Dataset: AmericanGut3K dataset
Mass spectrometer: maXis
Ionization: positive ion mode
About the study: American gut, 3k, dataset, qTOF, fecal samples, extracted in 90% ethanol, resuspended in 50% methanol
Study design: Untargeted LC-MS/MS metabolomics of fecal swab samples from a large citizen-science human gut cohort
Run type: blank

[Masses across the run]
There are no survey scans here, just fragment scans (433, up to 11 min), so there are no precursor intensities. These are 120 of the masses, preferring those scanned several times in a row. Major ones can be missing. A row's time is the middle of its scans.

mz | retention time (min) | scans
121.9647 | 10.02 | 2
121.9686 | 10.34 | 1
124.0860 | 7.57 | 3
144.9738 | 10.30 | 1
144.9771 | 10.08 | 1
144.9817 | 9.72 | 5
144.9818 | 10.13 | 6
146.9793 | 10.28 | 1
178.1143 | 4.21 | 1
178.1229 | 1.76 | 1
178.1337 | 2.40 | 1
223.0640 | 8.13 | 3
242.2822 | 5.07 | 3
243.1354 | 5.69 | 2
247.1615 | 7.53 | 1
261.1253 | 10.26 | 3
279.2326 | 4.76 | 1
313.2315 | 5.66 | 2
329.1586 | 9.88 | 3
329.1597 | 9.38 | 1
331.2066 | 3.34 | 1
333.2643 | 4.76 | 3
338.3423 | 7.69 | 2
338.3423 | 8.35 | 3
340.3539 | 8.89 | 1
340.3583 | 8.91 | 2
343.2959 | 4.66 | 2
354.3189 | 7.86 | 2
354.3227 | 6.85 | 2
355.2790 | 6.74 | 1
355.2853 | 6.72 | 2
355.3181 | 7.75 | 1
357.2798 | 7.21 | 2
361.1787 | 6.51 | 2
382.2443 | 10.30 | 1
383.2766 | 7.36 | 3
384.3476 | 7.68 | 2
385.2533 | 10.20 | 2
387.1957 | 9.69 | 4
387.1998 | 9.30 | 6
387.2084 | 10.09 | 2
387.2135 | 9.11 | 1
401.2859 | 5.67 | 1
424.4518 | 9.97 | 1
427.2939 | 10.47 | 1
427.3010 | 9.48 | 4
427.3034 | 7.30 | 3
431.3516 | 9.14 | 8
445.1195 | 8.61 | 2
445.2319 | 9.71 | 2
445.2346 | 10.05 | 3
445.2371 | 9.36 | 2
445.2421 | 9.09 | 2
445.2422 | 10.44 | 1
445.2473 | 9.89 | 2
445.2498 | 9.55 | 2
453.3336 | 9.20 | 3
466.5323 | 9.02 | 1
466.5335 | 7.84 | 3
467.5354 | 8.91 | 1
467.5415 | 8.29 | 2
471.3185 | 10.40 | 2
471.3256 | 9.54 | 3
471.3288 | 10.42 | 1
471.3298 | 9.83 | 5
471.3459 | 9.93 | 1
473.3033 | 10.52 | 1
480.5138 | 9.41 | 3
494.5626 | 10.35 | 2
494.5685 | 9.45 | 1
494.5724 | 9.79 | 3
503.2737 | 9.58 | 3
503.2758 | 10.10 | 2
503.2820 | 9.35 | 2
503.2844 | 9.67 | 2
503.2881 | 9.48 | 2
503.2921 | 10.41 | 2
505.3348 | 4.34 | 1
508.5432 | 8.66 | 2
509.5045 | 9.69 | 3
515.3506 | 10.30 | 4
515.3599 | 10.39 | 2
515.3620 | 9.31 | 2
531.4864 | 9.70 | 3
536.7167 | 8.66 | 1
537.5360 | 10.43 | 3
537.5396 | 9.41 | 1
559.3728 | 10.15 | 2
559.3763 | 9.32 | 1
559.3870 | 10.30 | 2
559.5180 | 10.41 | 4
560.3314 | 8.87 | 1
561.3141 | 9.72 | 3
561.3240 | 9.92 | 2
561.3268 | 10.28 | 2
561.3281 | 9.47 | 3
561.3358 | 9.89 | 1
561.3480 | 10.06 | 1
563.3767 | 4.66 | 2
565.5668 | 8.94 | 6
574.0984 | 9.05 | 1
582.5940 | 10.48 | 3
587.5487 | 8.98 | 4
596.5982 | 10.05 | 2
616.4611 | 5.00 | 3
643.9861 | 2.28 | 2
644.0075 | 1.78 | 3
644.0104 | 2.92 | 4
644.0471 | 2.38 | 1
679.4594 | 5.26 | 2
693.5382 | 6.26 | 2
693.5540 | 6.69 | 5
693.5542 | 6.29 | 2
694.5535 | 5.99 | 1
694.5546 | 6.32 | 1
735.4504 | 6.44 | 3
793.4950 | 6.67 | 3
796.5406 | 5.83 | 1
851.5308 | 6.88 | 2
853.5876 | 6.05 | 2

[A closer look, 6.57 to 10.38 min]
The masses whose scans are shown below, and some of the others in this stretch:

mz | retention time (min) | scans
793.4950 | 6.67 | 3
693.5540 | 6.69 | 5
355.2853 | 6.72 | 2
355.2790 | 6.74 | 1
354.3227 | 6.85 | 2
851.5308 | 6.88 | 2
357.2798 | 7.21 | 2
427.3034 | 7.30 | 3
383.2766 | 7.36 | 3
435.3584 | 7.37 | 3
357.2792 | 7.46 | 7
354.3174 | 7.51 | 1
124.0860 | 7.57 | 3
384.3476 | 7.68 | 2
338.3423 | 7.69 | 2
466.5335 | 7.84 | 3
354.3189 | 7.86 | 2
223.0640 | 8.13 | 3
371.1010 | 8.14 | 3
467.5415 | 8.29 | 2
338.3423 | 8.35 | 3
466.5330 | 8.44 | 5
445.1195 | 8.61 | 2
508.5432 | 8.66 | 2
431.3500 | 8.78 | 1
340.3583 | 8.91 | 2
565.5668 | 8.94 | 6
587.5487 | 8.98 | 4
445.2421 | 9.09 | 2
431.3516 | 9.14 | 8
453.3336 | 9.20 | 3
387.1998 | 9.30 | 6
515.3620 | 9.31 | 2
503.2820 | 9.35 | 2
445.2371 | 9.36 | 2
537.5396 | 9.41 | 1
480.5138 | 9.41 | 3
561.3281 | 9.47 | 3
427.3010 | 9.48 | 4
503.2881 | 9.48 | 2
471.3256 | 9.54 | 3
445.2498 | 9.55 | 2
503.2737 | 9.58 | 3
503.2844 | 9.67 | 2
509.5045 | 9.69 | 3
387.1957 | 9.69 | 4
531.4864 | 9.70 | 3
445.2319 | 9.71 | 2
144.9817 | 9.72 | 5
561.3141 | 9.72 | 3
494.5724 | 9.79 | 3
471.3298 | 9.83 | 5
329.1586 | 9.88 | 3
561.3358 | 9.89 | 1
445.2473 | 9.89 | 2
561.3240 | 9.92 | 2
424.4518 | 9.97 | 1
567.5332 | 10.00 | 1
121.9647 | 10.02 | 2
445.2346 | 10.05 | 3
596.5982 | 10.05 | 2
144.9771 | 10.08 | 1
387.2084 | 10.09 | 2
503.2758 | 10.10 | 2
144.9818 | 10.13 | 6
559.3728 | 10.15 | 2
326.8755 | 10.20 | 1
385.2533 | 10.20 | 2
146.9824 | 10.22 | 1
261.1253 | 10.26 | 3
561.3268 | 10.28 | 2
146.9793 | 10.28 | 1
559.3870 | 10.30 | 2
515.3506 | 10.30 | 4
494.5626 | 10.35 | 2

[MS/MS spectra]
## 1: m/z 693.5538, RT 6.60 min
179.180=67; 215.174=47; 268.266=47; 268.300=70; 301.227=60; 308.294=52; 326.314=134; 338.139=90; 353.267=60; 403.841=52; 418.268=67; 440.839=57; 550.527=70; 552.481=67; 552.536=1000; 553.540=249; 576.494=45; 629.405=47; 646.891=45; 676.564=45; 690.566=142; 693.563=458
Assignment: Tentatively the lipid PE-Cer 35:0;O3 (C37H77N2O7P, [M+H]+).
Assigned peaks: 179.180 = C13H23+; 215.174 = C11H23N2O2+; 268.300 = C18H38N+; 308.294 = C20H38NO+; 353.267 = C21H37O4+; 552.536 = C35H70NO3+

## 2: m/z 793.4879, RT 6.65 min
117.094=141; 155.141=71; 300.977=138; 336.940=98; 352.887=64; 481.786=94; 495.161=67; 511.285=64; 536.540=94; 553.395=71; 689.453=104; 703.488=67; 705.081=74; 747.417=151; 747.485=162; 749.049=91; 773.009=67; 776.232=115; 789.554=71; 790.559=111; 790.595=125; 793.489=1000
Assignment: Best ion formula, uncertain: C38H74NaO15+. This ion alone may not settle the call.

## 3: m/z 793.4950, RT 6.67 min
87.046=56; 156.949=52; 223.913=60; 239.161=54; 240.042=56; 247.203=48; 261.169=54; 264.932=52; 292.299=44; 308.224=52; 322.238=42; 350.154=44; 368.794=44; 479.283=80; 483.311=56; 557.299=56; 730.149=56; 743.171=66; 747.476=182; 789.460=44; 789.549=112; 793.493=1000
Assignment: Best ion formula, uncertain: C38H74NaO15+. This ion alone may not settle the call.

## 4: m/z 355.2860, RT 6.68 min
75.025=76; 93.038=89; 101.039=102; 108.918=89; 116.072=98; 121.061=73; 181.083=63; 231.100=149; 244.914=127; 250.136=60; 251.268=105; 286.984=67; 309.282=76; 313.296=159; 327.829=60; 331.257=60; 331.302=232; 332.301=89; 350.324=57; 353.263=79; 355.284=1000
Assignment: Best ion formula, uncertain: C21H39O4+. This scan alone may not settle the call.

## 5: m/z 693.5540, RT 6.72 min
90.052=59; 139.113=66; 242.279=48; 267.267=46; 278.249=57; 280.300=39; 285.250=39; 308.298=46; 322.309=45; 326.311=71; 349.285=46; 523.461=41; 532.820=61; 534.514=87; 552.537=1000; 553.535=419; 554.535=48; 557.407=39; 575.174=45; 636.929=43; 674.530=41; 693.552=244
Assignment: Probably PE-Cer 35:0;O3, C37H77N2O7P, as [M+H]+.
Assigned peaks: 267.267 = C18H35O+; 278.249 = C18H32NO+; 322.309 = C21H40NO+; 523.461 = C28H64N2O4P+; 693.552 = C37H78N2O7P+ precursor

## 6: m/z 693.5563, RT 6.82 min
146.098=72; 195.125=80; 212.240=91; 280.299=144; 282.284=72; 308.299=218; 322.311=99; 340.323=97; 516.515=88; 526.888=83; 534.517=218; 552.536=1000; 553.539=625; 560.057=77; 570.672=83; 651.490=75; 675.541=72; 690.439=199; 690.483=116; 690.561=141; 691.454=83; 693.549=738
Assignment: Probably PE-Cer 35:0;O3, C37H77N2O7P, as [M+H]+. This scan alone may not settle the call.
Assigned peaks: 280.299 = C19H38N+; 322.311 = C21H40NO+; 516.515 = C35H66NO+; 552.536 = C35H70NO3+; 675.541 = C37H76N2O6P+ (H2O lost); 693.549 = C37H78N2O7P+ precursor

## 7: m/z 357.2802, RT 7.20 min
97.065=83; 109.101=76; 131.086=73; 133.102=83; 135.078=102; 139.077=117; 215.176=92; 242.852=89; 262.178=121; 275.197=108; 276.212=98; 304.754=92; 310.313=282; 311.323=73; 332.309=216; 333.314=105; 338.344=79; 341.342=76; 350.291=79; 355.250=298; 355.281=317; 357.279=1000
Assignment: Best ion formula, uncertain: C24H37O2+. This scan alone may not settle the call. Some main peaks are unassigned, so the spectrum may be mixed.

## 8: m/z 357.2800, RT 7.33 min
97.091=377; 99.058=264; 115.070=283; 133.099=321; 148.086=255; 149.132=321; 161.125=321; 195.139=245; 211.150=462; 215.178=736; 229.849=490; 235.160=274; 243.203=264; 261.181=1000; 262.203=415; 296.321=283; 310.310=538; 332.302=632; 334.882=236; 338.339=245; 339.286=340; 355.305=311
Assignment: Small ions: 149.132 C11H17+. No confident formula. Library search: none.

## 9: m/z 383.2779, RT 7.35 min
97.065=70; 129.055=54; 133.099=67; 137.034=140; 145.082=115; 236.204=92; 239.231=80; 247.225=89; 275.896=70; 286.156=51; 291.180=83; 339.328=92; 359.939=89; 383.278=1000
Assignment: Best ion formula, uncertain: C22H39O5+. This scan alone may not settle the call.

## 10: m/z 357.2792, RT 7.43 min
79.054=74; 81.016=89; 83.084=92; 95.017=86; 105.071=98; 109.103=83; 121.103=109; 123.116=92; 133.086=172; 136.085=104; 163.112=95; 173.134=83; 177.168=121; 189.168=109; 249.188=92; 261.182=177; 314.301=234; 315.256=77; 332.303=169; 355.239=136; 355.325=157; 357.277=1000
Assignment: Ion formula C24H37O2+; adduct and structure open. This scan alone may not settle the call. Some main peaks are unassigned, so the spectrum may be mixed.

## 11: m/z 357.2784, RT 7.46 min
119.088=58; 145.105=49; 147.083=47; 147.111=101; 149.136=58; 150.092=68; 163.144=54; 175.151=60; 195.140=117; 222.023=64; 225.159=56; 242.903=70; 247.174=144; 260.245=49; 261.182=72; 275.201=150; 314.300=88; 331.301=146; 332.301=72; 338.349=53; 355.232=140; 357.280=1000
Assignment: Best ion formula, uncertain: C24H37O2+.

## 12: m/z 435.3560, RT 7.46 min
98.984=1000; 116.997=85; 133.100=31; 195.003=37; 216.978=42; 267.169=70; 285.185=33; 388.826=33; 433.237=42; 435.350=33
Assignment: Tentatively 2-amino-6-(octadecanoylamino)hexanoic acid, CCCCCCCCCCCCCCCCCC(=O)NCCCCC(N)C(=O)O or a related isomer (C24H48N2O3, [M+Na]+). This scan alone may not settle the call.
Assigned peaks: 267.169 = C12H24N2NaO3+; 435.350 = C24H48N2NaO3+ precursor

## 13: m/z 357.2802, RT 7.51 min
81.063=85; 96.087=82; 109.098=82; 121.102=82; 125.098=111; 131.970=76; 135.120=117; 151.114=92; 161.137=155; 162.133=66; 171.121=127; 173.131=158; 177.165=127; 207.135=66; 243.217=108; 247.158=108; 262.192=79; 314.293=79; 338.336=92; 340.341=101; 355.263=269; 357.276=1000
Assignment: Best ion formula, uncertain: C24H37O2+. This scan alone may not settle the call.

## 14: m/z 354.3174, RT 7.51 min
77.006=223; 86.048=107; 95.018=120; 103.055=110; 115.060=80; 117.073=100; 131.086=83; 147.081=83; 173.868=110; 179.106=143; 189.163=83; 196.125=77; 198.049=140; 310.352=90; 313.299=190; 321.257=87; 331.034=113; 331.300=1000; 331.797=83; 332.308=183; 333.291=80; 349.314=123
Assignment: Small ions: 131.086 C10H11+, 103.055 C8H7+. No confident formula. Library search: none.

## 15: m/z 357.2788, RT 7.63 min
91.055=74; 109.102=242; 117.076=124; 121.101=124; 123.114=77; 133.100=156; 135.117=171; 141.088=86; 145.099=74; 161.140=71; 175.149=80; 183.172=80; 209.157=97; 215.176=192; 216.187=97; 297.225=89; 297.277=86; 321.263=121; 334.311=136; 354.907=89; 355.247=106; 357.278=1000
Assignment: Best ion formula, uncertain: C24H37O2+.

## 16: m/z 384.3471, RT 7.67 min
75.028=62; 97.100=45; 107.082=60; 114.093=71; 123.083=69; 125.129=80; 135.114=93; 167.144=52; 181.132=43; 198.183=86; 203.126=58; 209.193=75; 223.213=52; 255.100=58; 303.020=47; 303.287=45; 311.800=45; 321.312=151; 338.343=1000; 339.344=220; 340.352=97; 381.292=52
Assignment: Likely formula C23H45NO3 ([M+H]+, ion C23H46NO3+).
Possible structures for C23H45NO3 [M+H]+ (probability): 2-amino-8-oxotricosanoic acid, CCCCCCCCCCCCCCCC(=O)CCCCCC(N)C(=O)O 0.15; none of these 0.85
Assigned peaks: 97.100 = C7H13+; 167.144 = C11H19O+; 338.343 = C22H44NO+ (CH2O2 lost)

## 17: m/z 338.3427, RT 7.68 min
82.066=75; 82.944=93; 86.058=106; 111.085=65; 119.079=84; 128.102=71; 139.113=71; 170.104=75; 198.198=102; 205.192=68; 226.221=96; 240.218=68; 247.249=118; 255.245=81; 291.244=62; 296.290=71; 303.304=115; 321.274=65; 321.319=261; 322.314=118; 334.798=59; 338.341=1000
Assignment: Best ion formula, uncertain: C22H44NO+. This scan alone may not settle the call.

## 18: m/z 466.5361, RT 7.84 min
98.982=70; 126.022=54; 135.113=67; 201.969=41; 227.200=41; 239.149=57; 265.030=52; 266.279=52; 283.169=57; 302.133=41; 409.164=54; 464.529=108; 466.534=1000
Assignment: Best ion formula, uncertain: C32H68N+. This scan alone may not settle the call.

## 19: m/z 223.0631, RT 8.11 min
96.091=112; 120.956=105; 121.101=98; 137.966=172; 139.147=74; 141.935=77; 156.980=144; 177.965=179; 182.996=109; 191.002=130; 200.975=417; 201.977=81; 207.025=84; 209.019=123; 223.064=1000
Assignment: Best ion formula, uncertain: C9H19S3+. This scan alone may not settle the call. Some main peaks are unassigned, so the spectrum may be mixed.

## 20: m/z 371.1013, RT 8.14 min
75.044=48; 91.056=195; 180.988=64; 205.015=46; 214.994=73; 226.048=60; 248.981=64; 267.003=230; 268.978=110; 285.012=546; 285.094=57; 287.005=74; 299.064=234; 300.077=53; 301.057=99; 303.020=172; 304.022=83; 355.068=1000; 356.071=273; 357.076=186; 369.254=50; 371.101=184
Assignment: Reads as siloxane background ion.

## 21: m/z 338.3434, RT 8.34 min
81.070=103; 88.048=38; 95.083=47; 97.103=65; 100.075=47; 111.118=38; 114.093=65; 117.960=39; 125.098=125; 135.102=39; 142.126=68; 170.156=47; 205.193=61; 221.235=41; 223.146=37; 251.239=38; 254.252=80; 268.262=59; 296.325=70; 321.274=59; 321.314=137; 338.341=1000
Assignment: Best ion formula, uncertain: C22H44NO+.

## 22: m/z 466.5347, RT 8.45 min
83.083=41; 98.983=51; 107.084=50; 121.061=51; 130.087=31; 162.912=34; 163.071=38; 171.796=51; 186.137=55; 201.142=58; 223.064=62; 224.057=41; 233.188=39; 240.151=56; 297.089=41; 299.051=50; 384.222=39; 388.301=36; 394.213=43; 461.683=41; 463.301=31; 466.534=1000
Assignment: Best ion formula, uncertain: C32H68N+.

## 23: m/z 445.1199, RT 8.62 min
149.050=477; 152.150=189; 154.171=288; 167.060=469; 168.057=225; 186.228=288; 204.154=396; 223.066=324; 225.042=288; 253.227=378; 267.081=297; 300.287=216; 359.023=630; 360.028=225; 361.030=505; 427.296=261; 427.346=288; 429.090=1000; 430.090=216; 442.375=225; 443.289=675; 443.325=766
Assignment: Best ion formula, uncertain: C20H26KN2O5S+. This scan alone may not settle the call.

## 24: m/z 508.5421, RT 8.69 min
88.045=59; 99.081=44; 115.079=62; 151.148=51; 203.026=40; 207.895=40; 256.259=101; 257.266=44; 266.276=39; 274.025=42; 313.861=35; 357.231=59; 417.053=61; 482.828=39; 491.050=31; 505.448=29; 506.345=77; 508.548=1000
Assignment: Best ion formula, uncertain: C34H70NO+. This scan alone may not settle the call.

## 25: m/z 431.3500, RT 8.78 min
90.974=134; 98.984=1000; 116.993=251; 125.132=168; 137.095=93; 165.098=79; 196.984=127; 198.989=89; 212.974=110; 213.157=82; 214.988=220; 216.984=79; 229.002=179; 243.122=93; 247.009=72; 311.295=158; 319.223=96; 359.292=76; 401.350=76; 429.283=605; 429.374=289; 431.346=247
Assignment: Best ion formula, uncertain: C28H47O3+. This scan alone may not settle the call. Some main peaks are unassigned, so the spectrum may be mixed.

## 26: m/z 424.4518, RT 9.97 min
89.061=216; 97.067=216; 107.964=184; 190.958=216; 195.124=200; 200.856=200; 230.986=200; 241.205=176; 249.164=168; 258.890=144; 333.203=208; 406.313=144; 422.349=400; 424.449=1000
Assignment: Best ion formula, uncertain: C28H58NO+. This scan alone may not settle the call. Some main peaks are unassigned, so the spectrum may be mixed.

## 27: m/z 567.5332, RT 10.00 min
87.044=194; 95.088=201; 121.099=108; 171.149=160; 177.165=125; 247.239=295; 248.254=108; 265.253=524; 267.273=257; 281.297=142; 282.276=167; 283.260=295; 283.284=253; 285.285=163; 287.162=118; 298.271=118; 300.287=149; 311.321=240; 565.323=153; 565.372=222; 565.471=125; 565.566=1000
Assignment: Best ion formula, uncertain: C36H71O4+. Some main peaks are unassigned, so the spectrum may be mixed.

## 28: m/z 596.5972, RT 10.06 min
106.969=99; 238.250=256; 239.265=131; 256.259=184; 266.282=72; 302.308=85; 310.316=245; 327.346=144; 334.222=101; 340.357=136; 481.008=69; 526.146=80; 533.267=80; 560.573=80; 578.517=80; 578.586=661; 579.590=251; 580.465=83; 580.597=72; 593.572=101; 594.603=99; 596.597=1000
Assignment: Probably Cer 38:0;O2, C38H77NO3, as [M+H]+.

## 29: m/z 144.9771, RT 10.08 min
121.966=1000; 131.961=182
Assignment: Reads as inorganic or metal-containing ion.

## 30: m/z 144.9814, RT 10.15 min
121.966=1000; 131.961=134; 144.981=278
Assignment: Reads as inorganic or metal-containing ion.

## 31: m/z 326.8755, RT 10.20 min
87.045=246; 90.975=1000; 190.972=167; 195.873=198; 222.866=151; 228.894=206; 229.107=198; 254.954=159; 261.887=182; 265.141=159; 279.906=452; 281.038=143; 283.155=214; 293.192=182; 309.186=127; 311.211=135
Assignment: Probably not a sample metabolite as such: salt cluster ion, C2H4O4Cl2F3Na3K+. This scan alone may not settle the call.

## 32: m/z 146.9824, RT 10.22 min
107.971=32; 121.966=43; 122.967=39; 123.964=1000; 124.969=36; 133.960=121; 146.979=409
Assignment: Reads as inorganic or metal-containing ion.

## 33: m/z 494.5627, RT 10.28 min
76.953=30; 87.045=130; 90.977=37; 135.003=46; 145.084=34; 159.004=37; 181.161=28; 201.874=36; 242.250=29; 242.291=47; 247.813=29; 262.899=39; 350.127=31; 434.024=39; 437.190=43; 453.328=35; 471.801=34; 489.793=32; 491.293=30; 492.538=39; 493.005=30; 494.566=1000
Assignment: Best ion formula, uncertain: C34H72N+. This scan alone may not settle the call.

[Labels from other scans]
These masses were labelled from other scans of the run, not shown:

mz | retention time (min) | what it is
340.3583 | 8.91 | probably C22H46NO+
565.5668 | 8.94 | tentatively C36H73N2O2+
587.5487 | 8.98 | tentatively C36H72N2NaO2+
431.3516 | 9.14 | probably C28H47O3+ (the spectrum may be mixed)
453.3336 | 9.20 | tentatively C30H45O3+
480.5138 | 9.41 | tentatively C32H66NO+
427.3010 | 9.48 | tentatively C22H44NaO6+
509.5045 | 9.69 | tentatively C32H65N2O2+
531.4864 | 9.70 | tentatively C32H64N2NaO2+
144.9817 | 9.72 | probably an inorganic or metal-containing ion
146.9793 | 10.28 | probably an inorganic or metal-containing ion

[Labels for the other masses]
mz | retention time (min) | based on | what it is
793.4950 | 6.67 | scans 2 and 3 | tentatively C38H74NaO15+
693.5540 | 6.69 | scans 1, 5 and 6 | likely PE-Cer 35:0;O3, C37H77N2O7P [M+H]+
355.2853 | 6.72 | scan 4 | tentatively C21H39O4+
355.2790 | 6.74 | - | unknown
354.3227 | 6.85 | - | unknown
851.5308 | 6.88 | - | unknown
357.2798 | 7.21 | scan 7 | tentatively C24H37O2+ (the spectrum may be mixed)
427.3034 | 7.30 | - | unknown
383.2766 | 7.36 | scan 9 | tentatively C22H39O5+
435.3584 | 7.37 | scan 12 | tentatively 2-amino-6-(octadecanoylamino)hexanoic acid or an isomer, C24H48N2O3 [M+Na]+
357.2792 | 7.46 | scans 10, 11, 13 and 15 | probably C24H37O2+ (the spectrum may be mixed)
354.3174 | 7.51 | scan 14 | unknown
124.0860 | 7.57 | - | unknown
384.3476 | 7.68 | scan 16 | probably C23H45NO3 [M+H]+
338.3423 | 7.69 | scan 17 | tentatively C22H44NO+
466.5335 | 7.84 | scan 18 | tentatively C32H68N+
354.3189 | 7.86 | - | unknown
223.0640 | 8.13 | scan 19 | tentatively C9H19S3+ (the spectrum may be mixed)
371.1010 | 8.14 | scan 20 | probably a siloxane background ion
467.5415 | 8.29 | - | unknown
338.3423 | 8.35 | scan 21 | tentatively C22H44NO+
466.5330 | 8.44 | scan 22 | tentatively C32H68N+
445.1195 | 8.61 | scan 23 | tentatively C20H26KN2O5S+
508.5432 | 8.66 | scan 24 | tentatively C34H70NO+
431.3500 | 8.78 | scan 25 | tentatively C28H47O3+ (the spectrum may be mixed)
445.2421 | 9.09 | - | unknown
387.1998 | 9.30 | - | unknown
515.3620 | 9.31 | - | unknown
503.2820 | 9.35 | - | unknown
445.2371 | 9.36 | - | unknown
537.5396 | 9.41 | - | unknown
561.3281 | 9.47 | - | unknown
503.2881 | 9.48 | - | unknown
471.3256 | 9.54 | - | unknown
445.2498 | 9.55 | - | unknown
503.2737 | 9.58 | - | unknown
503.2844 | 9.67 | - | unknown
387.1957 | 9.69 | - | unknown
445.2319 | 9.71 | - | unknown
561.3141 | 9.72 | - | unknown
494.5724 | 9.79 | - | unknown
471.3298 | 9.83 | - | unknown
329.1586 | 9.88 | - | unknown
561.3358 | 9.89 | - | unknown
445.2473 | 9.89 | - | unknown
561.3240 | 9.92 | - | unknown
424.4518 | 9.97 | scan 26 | tentatively C28H58NO+ (the spectrum may be mixed)
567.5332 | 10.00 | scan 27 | tentatively C36H71O4+ (the spectrum may be mixed)
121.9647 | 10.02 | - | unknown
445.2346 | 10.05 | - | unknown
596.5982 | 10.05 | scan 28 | likely Cer 38:0;O2, C38H77NO3 [M+H]+
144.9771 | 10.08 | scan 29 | probably an inorganic or metal-containing ion
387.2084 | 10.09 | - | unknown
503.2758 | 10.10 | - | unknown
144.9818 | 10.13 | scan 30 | probably an inorganic or metal-containing ion
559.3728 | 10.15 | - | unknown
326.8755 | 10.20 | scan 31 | probably a salt cluster ion
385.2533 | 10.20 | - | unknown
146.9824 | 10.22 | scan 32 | probably an inorganic or metal-containing ion
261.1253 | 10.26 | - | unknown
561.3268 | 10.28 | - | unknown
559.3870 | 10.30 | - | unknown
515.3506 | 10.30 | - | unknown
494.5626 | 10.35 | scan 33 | tentatively C34H72N+